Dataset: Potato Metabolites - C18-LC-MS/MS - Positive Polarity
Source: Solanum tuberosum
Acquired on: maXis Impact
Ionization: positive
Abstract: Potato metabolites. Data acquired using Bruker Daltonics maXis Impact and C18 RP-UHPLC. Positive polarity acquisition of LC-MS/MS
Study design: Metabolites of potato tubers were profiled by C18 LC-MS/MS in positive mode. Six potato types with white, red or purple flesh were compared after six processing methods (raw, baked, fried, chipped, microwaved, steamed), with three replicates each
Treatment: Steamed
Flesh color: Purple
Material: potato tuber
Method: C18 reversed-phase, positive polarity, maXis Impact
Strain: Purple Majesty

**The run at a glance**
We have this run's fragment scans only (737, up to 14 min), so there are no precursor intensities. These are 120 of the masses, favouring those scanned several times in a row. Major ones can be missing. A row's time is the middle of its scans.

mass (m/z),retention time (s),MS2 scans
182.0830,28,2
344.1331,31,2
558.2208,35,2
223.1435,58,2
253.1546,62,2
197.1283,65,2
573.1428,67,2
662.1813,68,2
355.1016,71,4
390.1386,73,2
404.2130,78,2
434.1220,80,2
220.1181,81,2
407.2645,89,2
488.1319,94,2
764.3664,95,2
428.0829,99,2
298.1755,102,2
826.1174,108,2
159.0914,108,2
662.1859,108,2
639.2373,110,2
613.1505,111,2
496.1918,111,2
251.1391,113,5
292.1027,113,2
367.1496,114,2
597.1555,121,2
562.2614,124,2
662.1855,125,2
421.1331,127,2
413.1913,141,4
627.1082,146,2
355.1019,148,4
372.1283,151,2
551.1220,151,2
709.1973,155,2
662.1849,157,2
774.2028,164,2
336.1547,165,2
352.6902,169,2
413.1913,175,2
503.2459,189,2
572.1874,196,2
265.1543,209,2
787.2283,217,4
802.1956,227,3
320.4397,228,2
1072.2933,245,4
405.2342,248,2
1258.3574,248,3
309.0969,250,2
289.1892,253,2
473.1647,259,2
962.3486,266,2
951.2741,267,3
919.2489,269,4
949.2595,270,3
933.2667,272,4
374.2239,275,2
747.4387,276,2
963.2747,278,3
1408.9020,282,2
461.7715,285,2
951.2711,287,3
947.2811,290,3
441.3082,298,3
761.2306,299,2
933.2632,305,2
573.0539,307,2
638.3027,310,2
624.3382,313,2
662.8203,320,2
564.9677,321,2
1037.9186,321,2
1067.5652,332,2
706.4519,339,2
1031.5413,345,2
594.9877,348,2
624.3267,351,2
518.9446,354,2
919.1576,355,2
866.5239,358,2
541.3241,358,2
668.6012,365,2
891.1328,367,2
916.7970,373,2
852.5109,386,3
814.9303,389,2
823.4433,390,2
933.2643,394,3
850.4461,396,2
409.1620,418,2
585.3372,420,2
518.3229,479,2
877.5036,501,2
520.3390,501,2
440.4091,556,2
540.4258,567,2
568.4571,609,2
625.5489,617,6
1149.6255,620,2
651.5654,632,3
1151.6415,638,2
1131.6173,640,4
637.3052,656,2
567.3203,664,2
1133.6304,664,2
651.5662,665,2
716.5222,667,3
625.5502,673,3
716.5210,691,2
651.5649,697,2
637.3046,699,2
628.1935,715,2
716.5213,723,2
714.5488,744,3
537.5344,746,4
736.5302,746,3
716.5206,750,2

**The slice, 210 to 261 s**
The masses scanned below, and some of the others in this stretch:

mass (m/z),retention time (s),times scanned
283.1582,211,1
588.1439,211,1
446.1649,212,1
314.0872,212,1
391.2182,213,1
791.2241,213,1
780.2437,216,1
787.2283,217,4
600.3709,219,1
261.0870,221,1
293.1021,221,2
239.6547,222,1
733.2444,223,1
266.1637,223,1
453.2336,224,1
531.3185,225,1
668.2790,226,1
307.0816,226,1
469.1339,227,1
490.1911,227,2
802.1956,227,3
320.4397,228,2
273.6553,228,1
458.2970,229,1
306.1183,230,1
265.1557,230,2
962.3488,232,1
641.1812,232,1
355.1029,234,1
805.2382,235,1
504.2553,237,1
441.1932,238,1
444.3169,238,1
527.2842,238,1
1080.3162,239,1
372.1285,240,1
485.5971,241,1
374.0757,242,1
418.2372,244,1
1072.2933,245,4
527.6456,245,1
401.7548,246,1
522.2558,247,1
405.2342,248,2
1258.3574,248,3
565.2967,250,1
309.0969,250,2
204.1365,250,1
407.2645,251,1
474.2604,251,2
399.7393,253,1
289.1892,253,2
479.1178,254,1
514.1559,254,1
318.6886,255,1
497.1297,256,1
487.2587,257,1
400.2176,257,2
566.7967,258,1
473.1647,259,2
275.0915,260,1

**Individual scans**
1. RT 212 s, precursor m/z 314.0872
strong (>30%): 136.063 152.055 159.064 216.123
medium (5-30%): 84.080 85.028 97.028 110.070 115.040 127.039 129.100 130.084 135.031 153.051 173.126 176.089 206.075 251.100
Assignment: Small ions: 127.039 C6H7O3+, 85.028 C4H5O2+. No confident formula. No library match.

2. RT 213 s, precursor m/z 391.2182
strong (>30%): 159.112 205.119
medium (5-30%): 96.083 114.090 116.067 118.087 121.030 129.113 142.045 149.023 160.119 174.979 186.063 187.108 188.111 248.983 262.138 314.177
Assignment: Ion formula probably C16H31N4O7+. (p = 0.53)

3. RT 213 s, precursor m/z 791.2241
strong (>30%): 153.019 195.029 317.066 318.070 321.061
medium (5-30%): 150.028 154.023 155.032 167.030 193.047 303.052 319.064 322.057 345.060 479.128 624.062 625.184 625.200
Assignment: Ion formula probably C33H43O22+. This scan alone may not settle the call. (p = 0.85)

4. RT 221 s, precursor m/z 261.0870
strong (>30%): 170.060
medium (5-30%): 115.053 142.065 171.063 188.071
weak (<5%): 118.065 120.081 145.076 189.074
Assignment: Tentatively O=C(O)C1Cc2c([nH]c3ccccc23)C(C(=O)O)N1 (C13H12N2O4, [M+H]+). (p = 0.59).
Possible structures for C13H12N2O4 [M+H]+ (probability):
59% O=C(O)C1Cc2c([nH]c3ccccc23)C(C(=O)O)N1
41% not listed

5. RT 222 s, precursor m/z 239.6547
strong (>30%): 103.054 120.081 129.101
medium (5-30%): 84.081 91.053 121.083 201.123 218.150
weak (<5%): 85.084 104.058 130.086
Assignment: No confident formula. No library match.

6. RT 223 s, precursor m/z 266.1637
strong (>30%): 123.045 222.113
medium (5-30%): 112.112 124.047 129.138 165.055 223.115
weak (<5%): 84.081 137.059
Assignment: Small ions: 129.138 C7H17N2+, 112.112 C7H14N+. No confident formula. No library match.

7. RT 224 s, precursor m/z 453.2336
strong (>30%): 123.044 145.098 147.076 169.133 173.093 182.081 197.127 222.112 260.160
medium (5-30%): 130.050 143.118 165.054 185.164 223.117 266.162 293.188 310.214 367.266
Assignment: Small ions: 169.133 C9H17N2O+, 147.076 C5H11N2O3+, 130.050 C5H8NO3+, 123.044 C7H7O2+. No confident formula. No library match.

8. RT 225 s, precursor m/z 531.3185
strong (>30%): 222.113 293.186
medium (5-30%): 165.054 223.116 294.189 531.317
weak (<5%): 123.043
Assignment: Ion formula C28H43N4O6+; adduct and structure open. (p = 1.00)

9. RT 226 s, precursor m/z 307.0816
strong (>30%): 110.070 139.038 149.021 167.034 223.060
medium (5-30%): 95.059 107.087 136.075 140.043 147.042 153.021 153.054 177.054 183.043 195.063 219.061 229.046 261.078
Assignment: No confident formula. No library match.

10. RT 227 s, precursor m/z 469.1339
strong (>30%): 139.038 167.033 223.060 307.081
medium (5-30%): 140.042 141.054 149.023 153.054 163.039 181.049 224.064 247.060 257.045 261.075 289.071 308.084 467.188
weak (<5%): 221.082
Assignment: Ion C21H25O12+, likely [M+H]+ of C21H24O12; structure open. (p = 0.99)

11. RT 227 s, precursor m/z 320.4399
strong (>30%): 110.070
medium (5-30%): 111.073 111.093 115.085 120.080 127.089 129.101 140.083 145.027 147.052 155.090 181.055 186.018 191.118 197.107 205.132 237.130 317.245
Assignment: Small ions: 120.080 C8H10N+, 110.070 C5H8N3+. No confident formula. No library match.

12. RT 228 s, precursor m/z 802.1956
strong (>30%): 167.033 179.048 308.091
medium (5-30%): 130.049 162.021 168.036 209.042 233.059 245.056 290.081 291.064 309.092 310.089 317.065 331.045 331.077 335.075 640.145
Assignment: Ion C32H40N3O19S+, likely [M+H]+ of C32H39N3O19S; structure open. (p = 0.96) Class: Carboxylic acids and derivatives.

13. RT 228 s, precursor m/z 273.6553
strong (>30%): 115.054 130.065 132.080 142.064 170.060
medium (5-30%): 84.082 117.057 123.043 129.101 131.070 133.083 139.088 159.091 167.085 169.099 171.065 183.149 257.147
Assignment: No confident formula. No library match.

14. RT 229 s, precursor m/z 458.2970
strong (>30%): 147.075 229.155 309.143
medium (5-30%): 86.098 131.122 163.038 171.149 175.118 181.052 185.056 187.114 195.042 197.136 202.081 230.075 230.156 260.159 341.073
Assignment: Small ions: 171.149 C9H19N2O+. No confident formula. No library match.

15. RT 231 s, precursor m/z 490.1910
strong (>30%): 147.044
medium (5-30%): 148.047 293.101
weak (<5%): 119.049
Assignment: Ion C21H32NO12+, likely [M+NH4]+ of C21H28O12; structure open. (p = 0.99) Class: Cinnamic acids and derivatives.

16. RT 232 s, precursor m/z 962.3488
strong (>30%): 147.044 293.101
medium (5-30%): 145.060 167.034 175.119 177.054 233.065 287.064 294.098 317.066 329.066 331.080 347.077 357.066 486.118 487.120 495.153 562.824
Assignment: Ion C42H60NO24+, likely [2M+NH4]+ of C21H28O12; structure open. This ion alone may not settle the call. (p = 0.92)

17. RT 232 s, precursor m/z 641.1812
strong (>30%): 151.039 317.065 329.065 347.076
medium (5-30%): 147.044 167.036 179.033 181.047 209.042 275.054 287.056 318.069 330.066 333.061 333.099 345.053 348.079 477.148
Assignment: No confident formula. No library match.

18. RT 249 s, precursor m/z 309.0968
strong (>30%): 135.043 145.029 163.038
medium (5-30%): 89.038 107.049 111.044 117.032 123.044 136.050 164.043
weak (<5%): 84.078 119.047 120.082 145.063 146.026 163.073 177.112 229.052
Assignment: Ion formula C15H17O7+; adduct and structure open. (p = 1.00) Class: Cinnamic acids and derivatives.

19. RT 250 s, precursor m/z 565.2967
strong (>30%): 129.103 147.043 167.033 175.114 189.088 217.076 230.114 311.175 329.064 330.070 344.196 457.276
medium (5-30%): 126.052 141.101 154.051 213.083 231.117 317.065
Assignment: Small ions: 129.103 C6H13N2O+. No confident formula. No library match.

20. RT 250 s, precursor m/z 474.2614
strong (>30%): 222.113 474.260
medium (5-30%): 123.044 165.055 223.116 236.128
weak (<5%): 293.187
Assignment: [M+H]+ of C25H35N3O6, probably Di-dihydrocaffeoyl spermidine, O=C(CCc1ccc(O)c(O)c1)NCCCCNCCCNC(=O)CCc1ccc(O)c(O)c1. (p = 0.81). Class: Phenols.
Possible structures for C25H35N3O6 [M+H]+ (probability):
81% Di-dihydrocaffeoyl spermidine, O=C(CCc1ccc(O)c(O)c1)NCCCCNCCCNC(=O)CCc1ccc(O)c(O)c1
6% NCCCCN(CCCNC(=O)CCc1ccc(O)c(O)c1)C(=O)CCc1ccc(O)c(O)c1
3% NCCCNCCCCN(C(=O)CCc1ccc(O)c(O)c1)C(=O)CCc1ccc(O)c(O)c1
3% NCCCN(CCCCNC(=O)CCc1ccc(O)c(O)c1)C(=O)CCc1ccc(O)c(O)c1
7% not listed

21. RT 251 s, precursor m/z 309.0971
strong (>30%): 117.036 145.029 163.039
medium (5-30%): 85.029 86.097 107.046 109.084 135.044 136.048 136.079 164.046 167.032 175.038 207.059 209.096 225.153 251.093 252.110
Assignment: Neutral losses: C6H10O4 to 163.039. Small ions: 86.097 C5H12N+, 85.029 C4H5O2+. No confident formula. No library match.

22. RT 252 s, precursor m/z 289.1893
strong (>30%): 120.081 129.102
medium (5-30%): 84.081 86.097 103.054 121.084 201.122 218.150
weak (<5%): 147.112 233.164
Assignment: Small ions: 120.081 C8H10N+, 103.054 C8H7+, 86.097 C5H12N+, 84.081 C5H10N+. Ranked ion formulas (unconfirmed): C17H25N2O2+, score 0.12. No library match.

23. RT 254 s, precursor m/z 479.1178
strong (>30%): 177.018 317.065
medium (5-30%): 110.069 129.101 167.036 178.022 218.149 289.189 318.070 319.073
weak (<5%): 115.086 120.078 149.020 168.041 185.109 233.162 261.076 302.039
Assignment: Neutral losses: C6H10O5 to 317.065. No confident formula. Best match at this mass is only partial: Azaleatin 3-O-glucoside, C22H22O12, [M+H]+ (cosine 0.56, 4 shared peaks).

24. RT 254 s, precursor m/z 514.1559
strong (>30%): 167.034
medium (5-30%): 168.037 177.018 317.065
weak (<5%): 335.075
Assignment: Ion C22H28NO13+, likely [M+NH4]+ of C22H24O13; structure open. (p = 0.97)

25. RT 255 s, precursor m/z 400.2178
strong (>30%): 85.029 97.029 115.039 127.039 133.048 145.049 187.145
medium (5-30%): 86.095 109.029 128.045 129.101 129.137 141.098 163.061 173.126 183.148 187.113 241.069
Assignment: Ion C16H34NO10+, likely [M+NH4]+ of C16H30O10; structure open.

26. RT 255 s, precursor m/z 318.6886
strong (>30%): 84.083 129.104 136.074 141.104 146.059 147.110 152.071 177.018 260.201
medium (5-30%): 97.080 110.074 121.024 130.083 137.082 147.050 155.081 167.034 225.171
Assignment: No confident formula. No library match.

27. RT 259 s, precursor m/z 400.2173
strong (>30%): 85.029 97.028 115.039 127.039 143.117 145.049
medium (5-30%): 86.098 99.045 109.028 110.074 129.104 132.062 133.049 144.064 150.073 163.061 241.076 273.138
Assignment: Ion C16H34NO10+, likely [M+NH4]+ of C16H30O10; structure open. (p = 0.95).
Possible structures for C16H30O10 [M+NH4]+ (probability):
8% CCCCCOC1OC(COC2OCC(O)C(O)C2O)C(O)C(O)C1O (in silico)
4% CC(C)CCOC1OC(COC2OCC(O)C(O)C2O)C(O)C(O)C1O
88% not listed

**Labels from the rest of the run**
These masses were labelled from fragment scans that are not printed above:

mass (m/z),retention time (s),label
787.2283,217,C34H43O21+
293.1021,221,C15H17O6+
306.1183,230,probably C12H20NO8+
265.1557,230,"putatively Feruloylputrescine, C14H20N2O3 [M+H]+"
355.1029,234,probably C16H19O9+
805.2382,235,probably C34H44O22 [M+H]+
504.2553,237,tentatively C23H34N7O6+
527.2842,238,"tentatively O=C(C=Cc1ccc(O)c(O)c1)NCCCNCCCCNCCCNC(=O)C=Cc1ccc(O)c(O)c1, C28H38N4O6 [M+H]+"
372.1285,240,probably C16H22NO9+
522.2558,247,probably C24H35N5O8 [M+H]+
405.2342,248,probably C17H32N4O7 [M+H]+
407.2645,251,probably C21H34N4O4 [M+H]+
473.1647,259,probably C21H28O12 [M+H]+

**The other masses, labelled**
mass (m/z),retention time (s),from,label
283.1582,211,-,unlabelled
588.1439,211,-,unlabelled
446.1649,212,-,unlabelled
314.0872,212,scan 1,unlabelled
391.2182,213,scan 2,tentatively C16H31N4O7+
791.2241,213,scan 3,tentatively C33H43O22+
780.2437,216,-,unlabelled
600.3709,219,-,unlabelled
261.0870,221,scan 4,"tentatively O=C(O)C1Cc2c([nH]c3ccccc23)C(C(=O)O)N1, C13H12N2O4 [M+H]+"
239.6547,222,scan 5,unlabelled
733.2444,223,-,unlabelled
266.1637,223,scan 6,unlabelled
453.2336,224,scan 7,unlabelled
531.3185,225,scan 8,C28H43N4O6+
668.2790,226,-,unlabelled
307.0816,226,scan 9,unlabelled
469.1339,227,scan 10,probably C21H24O12 [M+H]+
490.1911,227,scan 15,probably C21H28O12 [M+NH4]+
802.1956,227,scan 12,probably C32H39N3O19S [M+H]+
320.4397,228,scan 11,unlabelled
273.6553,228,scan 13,unlabelled
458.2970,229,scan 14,unlabelled
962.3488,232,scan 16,probably C21H28O12 [2M+NH4]+
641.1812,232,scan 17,unlabelled
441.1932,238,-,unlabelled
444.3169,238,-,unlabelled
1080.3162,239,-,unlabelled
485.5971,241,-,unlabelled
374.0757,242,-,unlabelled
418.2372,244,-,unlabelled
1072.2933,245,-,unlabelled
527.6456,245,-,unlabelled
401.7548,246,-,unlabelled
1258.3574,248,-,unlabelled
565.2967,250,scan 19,unlabelled
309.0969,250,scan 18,C15H17O7+
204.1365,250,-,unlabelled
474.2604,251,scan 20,"likely Di-dihydrocaffeoyl spermidine, C25H35N3O6 [M+H]+"
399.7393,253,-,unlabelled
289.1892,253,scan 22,unlabelled
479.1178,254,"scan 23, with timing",probably [M+H-H2O]+ of the molecule that gives 514.1559 (C22H24O13)
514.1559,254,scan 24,probably C22H24O13 [M+NH4]+
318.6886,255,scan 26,unlabelled
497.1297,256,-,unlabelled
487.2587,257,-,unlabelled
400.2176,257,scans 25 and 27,probably C16H30O10 [M+NH4]+
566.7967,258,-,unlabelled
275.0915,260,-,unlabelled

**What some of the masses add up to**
- At 254 s, 2 masses probably come from one molecule, C22H24O13: 514.1559 [M+NH4]+ and 479.1178 [M+H-H2O]+.